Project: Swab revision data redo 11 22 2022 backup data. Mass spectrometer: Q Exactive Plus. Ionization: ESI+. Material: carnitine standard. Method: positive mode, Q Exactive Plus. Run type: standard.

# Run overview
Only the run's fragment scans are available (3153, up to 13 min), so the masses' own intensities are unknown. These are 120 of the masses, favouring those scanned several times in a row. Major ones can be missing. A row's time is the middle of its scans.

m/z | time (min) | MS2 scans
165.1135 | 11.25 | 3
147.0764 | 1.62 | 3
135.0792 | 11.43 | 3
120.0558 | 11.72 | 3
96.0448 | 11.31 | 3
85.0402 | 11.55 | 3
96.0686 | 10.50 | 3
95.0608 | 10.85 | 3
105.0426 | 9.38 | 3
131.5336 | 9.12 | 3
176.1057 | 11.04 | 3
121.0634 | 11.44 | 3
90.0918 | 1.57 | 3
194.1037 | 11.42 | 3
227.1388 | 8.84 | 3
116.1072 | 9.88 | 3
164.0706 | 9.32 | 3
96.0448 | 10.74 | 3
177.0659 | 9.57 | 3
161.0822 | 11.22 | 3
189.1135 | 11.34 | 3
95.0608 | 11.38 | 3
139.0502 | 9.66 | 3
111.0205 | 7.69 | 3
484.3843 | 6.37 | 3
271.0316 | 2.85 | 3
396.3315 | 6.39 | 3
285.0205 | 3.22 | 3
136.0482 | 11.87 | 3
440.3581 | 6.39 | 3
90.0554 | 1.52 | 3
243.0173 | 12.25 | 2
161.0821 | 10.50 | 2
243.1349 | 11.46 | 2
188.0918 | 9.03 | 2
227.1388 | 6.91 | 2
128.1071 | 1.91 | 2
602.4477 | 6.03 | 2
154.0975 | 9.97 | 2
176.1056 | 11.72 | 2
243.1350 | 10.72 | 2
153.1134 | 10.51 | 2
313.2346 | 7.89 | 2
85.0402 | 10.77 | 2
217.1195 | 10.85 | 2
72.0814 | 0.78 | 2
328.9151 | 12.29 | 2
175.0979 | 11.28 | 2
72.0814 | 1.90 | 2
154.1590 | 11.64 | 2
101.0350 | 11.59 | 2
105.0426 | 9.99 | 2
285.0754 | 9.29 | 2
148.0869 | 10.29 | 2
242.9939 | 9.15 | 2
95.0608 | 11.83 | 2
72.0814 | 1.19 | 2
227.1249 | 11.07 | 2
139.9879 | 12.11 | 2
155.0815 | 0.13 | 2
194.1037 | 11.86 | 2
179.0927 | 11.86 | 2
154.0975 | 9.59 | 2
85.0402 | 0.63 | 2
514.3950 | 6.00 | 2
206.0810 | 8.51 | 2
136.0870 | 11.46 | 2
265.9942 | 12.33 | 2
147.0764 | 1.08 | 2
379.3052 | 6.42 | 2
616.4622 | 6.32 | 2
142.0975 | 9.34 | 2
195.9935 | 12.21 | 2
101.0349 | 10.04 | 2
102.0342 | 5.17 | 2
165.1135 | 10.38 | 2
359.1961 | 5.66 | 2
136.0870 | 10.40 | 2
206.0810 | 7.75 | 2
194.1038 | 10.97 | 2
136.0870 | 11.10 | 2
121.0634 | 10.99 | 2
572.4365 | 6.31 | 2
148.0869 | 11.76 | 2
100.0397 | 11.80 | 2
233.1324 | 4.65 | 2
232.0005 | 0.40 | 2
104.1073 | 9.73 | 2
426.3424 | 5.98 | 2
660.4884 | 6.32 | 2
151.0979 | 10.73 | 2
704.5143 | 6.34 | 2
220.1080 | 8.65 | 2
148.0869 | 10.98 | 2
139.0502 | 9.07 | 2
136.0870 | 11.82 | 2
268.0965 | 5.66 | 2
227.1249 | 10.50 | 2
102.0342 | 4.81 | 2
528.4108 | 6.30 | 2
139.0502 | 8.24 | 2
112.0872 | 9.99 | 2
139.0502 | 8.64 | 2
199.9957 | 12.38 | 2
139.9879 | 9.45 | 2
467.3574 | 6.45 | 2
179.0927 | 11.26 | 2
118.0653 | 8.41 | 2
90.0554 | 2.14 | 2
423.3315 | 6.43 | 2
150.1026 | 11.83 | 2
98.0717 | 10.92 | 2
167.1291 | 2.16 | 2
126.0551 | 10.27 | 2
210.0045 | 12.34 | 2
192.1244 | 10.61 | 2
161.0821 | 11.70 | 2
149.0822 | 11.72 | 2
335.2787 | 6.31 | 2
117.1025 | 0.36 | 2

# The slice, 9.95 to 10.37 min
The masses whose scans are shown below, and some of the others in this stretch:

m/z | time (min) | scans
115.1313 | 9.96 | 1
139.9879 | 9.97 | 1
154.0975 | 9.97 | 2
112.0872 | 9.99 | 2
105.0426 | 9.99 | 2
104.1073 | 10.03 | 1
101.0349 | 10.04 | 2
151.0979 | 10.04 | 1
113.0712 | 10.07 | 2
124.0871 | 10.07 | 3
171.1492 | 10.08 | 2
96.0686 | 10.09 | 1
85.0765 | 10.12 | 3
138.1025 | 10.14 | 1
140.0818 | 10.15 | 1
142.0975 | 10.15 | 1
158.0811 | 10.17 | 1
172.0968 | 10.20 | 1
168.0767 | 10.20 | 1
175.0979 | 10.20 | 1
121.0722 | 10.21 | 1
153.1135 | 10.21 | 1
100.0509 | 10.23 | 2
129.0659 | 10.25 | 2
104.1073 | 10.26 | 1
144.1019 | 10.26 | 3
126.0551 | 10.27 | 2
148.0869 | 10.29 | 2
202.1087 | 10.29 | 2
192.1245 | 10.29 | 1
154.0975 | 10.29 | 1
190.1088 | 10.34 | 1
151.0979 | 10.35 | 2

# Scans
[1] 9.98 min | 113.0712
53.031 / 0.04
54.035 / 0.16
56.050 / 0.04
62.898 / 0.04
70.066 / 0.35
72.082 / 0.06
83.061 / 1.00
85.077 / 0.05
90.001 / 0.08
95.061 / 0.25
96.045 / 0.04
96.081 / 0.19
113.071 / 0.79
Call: Ion formula C5H9N2O+; adduct and structure open. Estimated probability 1.00.
Ranked candidates for C5H8N2O [M+H]+: 2H-pyrimidin-1-ylmethanol, OCN1C=CC=NC1 0.12; N#CCCN1COC1 (in silico) 0.03; none of these 0.85
Peak formulas, by exact mass: 54.035 C3H4N+; 56.050 C3H6N+; 70.066 C4H8N+; 83.061 C4H7N2+; 85.077 C4H9N2+; 95.061 C5H7N2+; 113.071 precursor

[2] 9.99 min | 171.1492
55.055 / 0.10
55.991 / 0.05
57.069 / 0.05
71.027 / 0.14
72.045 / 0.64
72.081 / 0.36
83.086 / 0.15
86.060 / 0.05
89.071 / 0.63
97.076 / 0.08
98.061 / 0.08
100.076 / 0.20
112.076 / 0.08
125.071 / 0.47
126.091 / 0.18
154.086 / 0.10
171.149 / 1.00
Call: Ion C9H19N2O+, likely [M+H]+ of C9H18N2O; structure open. Estimated probability 0.91.
Ranked candidates for C9H18N2O [M+H]+: 3-Cyclohexyl-1,1-dimethylurea, CN(C)C(=O)NC1CCCCC1 0.15; none of these 0.85
Peak formulas, by exact mass: 55.055 C4H7+; 57.069 C4H9+; 72.045 C3H6NO+; 72.081 C4H10N+; 83.086 C6H11+; 86.060 C4H8NO+; 89.071 C3H9N2O+; 97.076 C5H9N2+; 98.061 C5H8NO+; 100.076 C5H10NO+; 112.076 C6H10NO+; 126.091 C7H12NO+; 171.149 precursor

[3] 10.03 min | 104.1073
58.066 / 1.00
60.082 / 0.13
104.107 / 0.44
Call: Ion formula C5H14NO+; adduct and structure open. Estimated probability 1.00. Class: Organonitrogen compounds.
Peak formulas, by exact mass: 58.066 C3H8N+; 60.082 C3H10N+; 104.107 precursor

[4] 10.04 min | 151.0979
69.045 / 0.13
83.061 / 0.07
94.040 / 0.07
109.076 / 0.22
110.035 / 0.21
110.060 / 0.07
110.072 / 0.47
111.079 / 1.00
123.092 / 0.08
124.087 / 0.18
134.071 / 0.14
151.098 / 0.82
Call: Ion formula C7H11N4+; adduct and structure open. Estimated probability 0.99.
Peak formulas, by exact mass: 69.045 C3H5N2+; 83.061 C4H7N2+; 94.040 C4H4N3+; 109.076 C6H9N2+; 110.072 C5H8N3+; 124.087 C6H10N3+; 134.071 C7H8N3+; 151.098 precursor

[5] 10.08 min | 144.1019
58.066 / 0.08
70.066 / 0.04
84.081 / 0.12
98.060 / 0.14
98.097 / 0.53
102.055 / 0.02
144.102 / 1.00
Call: Ion formula C7H14NO2+; adduct and structure open. Estimated probability 1.00.
Peak formulas, by exact mass: 58.066 C3H8N+; 70.066 C4H8N+; 84.081 C5H10N+; 98.060 C5H8NO+; 98.097 C6H12N+; 144.102 precursor

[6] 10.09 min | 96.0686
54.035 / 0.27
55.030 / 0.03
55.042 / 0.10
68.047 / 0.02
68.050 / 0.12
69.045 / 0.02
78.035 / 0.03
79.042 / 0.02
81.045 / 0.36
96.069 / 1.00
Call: Low-mass fragments fit 81.045 C4H5N2+, 69.045 C3H5N2+, 68.050 C4H6N+, 55.030 C2H3N2+, 54.035 C3H4N+.

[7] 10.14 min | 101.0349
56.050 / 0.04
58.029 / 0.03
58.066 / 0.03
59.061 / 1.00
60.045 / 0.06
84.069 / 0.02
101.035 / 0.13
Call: Not annotated.

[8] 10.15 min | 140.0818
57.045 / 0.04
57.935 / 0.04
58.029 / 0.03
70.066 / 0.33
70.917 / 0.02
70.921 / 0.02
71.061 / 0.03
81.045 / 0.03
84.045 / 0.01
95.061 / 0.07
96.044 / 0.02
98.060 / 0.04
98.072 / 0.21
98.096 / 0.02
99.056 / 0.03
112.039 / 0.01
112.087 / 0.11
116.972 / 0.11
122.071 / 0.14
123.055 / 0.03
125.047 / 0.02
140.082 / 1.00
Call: Ion formula C6H10N3O+; adduct and structure open. Estimated probability 1.00.
Peak formulas, by exact mass: 57.045 C2H5N2+; 58.029 C2H4NO+; 70.066 C4H8N+; 71.061 C3H7N2+; 81.045 C4H5N2+; 84.045 C4H6NO+; 95.061 C5H7N2+; 96.044 C5H6NO+; 98.060 C5H8NO+; 98.072 C4H8N3+; 99.056 C4H7N2O+; 112.087 C5H10N3+; 122.071 C6H8N3+; 123.055 C6H7N2O+; 140.082 precursor

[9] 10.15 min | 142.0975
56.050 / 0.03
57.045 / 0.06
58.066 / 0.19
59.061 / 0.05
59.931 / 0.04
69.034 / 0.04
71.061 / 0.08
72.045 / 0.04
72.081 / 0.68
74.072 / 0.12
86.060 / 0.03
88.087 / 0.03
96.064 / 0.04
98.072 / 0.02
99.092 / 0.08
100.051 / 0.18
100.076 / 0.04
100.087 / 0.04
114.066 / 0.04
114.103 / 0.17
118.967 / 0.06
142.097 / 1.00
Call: Ion C6H12N3O+, likely [M+H]+ of C6H11N3O; structure open. Estimated probability 0.84.
Peak formulas, by exact mass: 56.050 C3H6N+; 57.045 C2H5N2+; 58.066 C3H8N+; 59.061 C2H7N2+; 69.034 C4H5O+; 71.061 C3H7N2+; 72.045 C3H6NO+; 72.081 C4H10N+; 86.060 C4H8NO+; 88.087 C3H10N3+; 99.092 C5H11N2+; 100.051 C3H6N3O+; 100.076 C5H10NO+; 100.087 C4H10N3+; 114.066 C4H8N3O+; 114.103 C5H12N3+; 142.097 precursor

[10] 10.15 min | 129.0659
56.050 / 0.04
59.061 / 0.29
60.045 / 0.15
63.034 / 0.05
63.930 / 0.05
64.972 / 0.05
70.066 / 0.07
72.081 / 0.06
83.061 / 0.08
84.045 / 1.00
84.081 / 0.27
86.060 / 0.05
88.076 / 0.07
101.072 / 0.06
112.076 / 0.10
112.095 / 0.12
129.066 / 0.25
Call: Ion formula C5H9N2O2+; adduct and structure open. Estimated probability 1.00. Class: Carboxylic acids and derivatives.
Peak formulas, by exact mass: 56.050 C3H6N+; 59.061 C2H7N2+; 60.045 C2H6NO+; 70.066 C4H8N+; 83.061 C4H7N2+; 84.045 C4H6NO+; 86.060 C4H8NO+; 101.072 C4H9N2O+; 129.066 precursor

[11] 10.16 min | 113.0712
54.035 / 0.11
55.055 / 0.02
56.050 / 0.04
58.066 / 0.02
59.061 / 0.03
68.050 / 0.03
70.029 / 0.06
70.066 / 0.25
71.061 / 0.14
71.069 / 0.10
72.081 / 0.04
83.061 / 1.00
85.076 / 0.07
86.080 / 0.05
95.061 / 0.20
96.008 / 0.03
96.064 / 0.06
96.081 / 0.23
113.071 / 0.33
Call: Ion formula C5H9N2O+; adduct and structure open. Estimated probability 1.00.
Peak formulas, by exact mass: 54.035 C3H4N+; 70.029 C3H4NO+; 70.066 C4H8N+; 71.061 C3H7N2+; 83.061 C4H7N2+; 85.076 C4H9N2+; 95.061 C5H7N2+; 113.071 precursor

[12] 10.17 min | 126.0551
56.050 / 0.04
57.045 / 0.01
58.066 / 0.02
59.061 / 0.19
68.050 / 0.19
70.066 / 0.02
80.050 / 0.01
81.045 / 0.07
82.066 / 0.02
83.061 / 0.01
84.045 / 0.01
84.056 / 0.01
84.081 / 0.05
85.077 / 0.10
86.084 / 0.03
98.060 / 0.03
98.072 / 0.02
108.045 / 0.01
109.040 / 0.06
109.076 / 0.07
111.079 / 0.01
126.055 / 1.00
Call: Ion C6H8NO2+, likely [M+H]+ of C6H7NO2; structure open.

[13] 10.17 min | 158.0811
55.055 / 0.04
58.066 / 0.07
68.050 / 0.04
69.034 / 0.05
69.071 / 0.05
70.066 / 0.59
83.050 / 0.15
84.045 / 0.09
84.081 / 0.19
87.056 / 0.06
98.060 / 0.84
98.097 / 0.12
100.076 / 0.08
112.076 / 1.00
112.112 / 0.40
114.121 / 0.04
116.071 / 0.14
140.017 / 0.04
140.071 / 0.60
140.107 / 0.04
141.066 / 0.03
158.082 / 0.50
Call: Ion formula C7H12NO3+; adduct and structure open. Estimated probability 1.00.
Peak formulas, by exact mass: 58.066 C3H8N+; 69.034 C4H5O+; 69.071 C5H9+; 70.066 C4H8N+; 83.050 C5H7O+; 84.045 C4H6NO+; 84.081 C5H10N+; 98.060 C5H8NO+; 100.076 C5H10NO+; 112.076 C6H10NO+; 116.071 C5H10NO2+; 140.071 C7H10NO2+; 158.082 precursor

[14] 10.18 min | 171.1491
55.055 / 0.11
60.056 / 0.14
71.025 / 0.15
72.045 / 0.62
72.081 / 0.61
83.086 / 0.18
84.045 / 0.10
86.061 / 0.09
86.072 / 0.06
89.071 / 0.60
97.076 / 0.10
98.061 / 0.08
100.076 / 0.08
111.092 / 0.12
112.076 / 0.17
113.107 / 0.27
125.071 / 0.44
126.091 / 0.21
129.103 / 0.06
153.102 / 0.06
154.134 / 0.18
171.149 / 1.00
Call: Ion C9H19N2O+, likely [M+H]+ of C9H18N2O; structure open. Estimated probability 0.92.
Peak formulas, by exact mass: 55.055 C4H7+; 71.025 C2H3N2O+; 72.045 C3H6NO+; 72.081 C4H10N+; 83.086 C6H11+; 84.045 C4H6NO+; 86.061 C4H8NO+; 89.071 C3H9N2O+; 97.076 C5H9N2+; 98.061 C5H8NO+; 100.076 C5H10NO+; 111.092 C6H11N2+; 112.076 C6H10NO+; 113.107 C6H13N2+; 126.091 C7H12NO+; 129.103 C6H13N2O+; 171.149 precursor

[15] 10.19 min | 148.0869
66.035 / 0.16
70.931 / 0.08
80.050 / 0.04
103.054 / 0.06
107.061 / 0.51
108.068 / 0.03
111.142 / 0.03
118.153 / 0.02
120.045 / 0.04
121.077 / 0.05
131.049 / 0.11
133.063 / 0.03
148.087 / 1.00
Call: Ion formula C8H10N3+; adduct and structure open. Possibly formed in the source. Estimated probability 1.00.
Peak formulas, by exact mass: 66.035 C4H4N+; 80.050 C5H6N+; 107.061 C6H7N2+; 121.077 C7H9N2+; 148.087 precursor

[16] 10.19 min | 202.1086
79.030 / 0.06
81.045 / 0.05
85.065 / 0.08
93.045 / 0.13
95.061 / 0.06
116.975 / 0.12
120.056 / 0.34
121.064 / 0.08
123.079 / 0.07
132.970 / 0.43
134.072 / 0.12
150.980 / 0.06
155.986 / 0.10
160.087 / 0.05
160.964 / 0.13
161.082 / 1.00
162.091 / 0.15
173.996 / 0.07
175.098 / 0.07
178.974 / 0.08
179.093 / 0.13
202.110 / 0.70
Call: Ion formula C10H12N5+; adduct and structure open. Estimated probability 1.00.
Peak formulas, by exact mass: 79.030 C4H3N2+; 81.045 C4H5N2+; 93.045 C5H5N2+; 95.061 C5H7N2+; 120.056 C6H6N3+; 134.072 C7H8N3+; 160.087 C9H10N3+; 161.082 C8H9N4+; 162.091 C8H10N4+•; 175.098 C9H11N4+; 202.110 precursor

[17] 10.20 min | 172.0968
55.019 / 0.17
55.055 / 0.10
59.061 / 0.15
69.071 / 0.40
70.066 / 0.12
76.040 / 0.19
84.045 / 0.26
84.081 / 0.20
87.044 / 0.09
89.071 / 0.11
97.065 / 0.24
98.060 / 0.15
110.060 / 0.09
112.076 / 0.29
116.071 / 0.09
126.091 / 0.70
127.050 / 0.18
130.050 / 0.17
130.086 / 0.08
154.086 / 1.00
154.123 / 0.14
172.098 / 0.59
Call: Ion C8H14NO3+, likely [M+H]+ of C8H13NO3; structure open. Estimated probability 0.86.
Peak formulas, by exact mass: 55.019 C3H3O+; 55.055 C4H7+; 69.071 C5H9+; 70.066 C4H8N+; 76.040 C2H6NO2+; 84.045 C4H6NO+; 84.081 C5H10N+; 87.044 C4H7O2+; 97.065 C6H9O+; 98.060 C5H8NO+; 110.060 C6H8NO+; 112.076 C6H10NO+; 116.071 C5H10NO2+; 126.091 C7H12NO+; 130.050 C5H8NO3+; 130.086 C6H12NO2+; 154.086 C8H12NO2+; 172.098 precursor

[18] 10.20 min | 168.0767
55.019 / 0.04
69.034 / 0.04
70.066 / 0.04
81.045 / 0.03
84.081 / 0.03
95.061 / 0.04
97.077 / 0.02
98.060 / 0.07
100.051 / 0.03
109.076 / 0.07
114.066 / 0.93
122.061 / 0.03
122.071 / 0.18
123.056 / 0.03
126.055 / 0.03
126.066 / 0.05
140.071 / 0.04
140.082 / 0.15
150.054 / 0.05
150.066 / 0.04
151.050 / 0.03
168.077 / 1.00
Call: Ion formula C7H10N3O2+; adduct and structure open. Estimated probability 0.98.
Peak formulas, by exact mass: 69.034 C4H5O+; 70.066 C4H8N+; 95.061 C5H7N2+; 98.060 C5H8NO+; 109.076 C6H9N2+; 114.066 C4H8N3O+; 122.071 C6H8N3+; 126.066 C5H8N3O+; 140.082 C6H10N3O+; 150.066 C7H8N3O+; 168.077 precursor

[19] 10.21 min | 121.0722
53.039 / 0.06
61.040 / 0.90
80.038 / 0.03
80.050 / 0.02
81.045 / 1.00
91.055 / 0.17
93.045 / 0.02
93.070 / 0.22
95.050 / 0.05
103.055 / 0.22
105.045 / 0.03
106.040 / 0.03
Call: Possibly a dimer of the ion at 61.040.

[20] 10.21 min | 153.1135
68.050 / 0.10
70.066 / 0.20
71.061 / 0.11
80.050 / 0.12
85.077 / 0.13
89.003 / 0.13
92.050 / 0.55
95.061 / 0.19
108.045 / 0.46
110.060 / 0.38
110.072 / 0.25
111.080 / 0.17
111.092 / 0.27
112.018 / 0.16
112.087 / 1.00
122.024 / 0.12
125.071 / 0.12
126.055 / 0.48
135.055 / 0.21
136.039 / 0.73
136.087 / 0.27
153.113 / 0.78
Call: Ion formula C7H13N4+; adduct and structure open. Estimated probability 0.99.
Peak formulas, by exact mass: 68.050 C4H6N+; 70.066 C4H8N+; 71.061 C3H7N2+; 80.050 C5H6N+; 85.077 C4H9N2+; 92.050 C6H6N+; 95.061 C5H7N2+; 110.072 C5H8N3+; 111.092 C6H11N2+; 112.087 C5H10N3+; 136.087 C7H10N3+; 153.113 precursor

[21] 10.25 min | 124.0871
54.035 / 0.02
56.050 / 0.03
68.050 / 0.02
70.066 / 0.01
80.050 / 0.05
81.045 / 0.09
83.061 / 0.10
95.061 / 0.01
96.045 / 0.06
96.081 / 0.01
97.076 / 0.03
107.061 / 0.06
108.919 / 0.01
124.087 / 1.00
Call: Ion formula C6H10N3+; adduct and structure open. Estimated probability 1.00.
Peak formulas, by exact mass: 54.035 C3H4N+; 56.050 C3H6N+; 68.050 C4H6N+; 70.066 C4H8N+; 80.050 C5H6N+; 81.045 C4H5N2+; 83.061 C4H7N2+; 95.061 C5H7N2+; 97.076 C5H9N2+; 107.061 C6H7N2+; 124.087 precursor

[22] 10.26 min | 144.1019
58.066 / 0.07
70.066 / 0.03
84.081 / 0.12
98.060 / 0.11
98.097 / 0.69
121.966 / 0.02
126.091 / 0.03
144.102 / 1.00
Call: Ion formula C7H14NO2+; adduct and structure open. Estimated probability 1.00.
Peak formulas, by exact mass: 58.066 C3H8N+; 70.066 C4H8N+; 84.081 C5H10N+; 98.060 C5H8NO+; 98.097 C6H12N+; 144.102 precursor

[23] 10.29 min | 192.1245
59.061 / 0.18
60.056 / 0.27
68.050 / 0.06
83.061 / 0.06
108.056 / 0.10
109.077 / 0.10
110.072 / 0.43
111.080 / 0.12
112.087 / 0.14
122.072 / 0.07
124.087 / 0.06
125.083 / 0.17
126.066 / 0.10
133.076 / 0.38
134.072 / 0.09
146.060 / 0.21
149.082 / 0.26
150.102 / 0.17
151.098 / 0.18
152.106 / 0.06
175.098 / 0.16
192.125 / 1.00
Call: Ion formula C9H14N5+; adduct and structure open. Estimated probability 1.00.
Peak formulas, by exact mass: 59.061 C2H7N2+; 68.050 C4H6N+; 83.061 C4H7N2+; 108.056 C5H6N3+; 109.077 C6H9N2+; 110.072 C5H8N3+; 112.087 C5H10N3+; 122.072 C6H8N3+; 124.087 C6H10N3+; 125.083 C5H9N4+; 133.076 C8H9N2+; 134.072 C7H8N3+; 149.082 C7H9N4+; 150.102 C8H12N3+; 151.098 C7H11N4+; 175.098 C9H11N4+; 192.125 precursor

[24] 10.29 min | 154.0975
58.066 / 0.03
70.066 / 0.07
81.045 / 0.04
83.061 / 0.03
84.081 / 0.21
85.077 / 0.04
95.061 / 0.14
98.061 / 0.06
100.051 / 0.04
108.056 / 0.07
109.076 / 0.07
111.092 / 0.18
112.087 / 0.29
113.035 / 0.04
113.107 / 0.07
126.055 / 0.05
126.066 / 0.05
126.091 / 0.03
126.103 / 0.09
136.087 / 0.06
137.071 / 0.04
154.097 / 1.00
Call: Ion C7H12N3O+, likely [M+H]+ of C7H11N3O; structure open. Estimated probability 0.78.
Peak formulas, by exact mass: 58.066 C3H8N+; 70.066 C4H8N+; 81.045 C4H5N2+; 83.061 C4H7N2+; 84.081 C5H10N+; 85.077 C4H9N2+; 95.061 C5H7N2+; 98.061 C5H8NO+; 100.051 C3H6N3O+; 108.056 C5H6N3+; 109.076 C6H9N2+; 111.092 C6H11N2+; 112.087 C5H10N3+; 126.066 C5H8N3O+; 126.103 C6H12N3+; 136.087 C7H10N3+; 137.071 C7H9N2O+; 154.097 precursor

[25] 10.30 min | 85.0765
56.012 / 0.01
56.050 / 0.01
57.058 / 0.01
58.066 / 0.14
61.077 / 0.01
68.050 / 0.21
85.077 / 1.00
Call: Ion C4H9N2+, likely [M+H]+ of C4H8N2; structure open. Estimated probability 0.71.
Ranked candidates for C4H8N2 [M+H]+: 4-aminobutanenitrile, N#CCCCN 0.06; 2-methylpropane-1,3-diimine, CC(C=N)C=N 0.04; none of these 0.90
Peak formulas, by exact mass: 56.050 C3H6N+; 58.066 C3H8N+; 68.050 C4H6N+; 85.077 precursor

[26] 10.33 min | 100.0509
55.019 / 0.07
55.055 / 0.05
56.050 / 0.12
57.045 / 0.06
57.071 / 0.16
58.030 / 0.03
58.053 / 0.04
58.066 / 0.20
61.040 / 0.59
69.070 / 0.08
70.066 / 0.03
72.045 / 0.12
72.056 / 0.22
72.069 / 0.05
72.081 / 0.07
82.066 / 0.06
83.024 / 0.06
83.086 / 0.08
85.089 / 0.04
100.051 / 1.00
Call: Tentative composition C3H6N3O+. The call may need more than this one scan.

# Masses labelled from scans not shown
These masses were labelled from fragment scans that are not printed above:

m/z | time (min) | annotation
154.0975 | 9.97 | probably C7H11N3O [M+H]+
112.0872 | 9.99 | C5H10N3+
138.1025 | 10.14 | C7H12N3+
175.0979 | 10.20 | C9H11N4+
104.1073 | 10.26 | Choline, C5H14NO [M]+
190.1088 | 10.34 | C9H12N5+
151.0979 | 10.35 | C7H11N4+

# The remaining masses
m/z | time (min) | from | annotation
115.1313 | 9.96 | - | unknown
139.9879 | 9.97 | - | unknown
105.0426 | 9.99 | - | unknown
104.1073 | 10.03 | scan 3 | C5H14NO+
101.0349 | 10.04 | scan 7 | unknown
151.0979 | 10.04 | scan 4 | C7H11N4+
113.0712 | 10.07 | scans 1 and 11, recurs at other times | C5H9N2O+ (perhaps background, or a peak's tail)
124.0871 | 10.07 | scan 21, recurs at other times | C6H10N3+ (perhaps background, or a peak's tail)
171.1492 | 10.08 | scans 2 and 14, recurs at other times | probably C9H18N2O [M+H]+ (perhaps background, or a peak's tail)
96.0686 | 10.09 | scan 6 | unknown
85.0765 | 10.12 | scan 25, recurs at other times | probably C4H8N2 [M+H]+ (perhaps background, or a peak's tail)
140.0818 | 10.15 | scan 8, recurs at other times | C6H10N3O+ (perhaps background, or a peak's tail)
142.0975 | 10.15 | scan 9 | probably C6H11N3O [M+H]+
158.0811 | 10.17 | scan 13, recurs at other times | C7H12NO3+ (perhaps background, or a peak's tail)
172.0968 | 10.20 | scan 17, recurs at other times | probably C8H13NO3 [M+H]+ (perhaps background, or a peak's tail)
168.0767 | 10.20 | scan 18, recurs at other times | C7H10N3O2+ (perhaps background, or a peak's tail)
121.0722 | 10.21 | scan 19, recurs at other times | unknown (perhaps background, or a peak's tail)
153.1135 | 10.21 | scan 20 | C7H13N4+
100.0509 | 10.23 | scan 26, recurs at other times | tentatively C3H6N3O+ (perhaps background, or a peak's tail)
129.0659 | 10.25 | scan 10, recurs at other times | C5H9N2O2+ (perhaps background, or a peak's tail)
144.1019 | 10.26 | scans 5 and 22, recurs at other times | C7H14NO2+ (perhaps background, or a peak's tail)
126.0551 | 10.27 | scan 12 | probably C6H7NO2 [M+H]+
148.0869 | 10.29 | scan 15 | C8H10N3+
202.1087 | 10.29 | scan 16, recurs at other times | C10H12N5+ (perhaps background, or a peak's tail)
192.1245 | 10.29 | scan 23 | C9H14N5+
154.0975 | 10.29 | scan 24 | probably C7H11N3O [M+H]+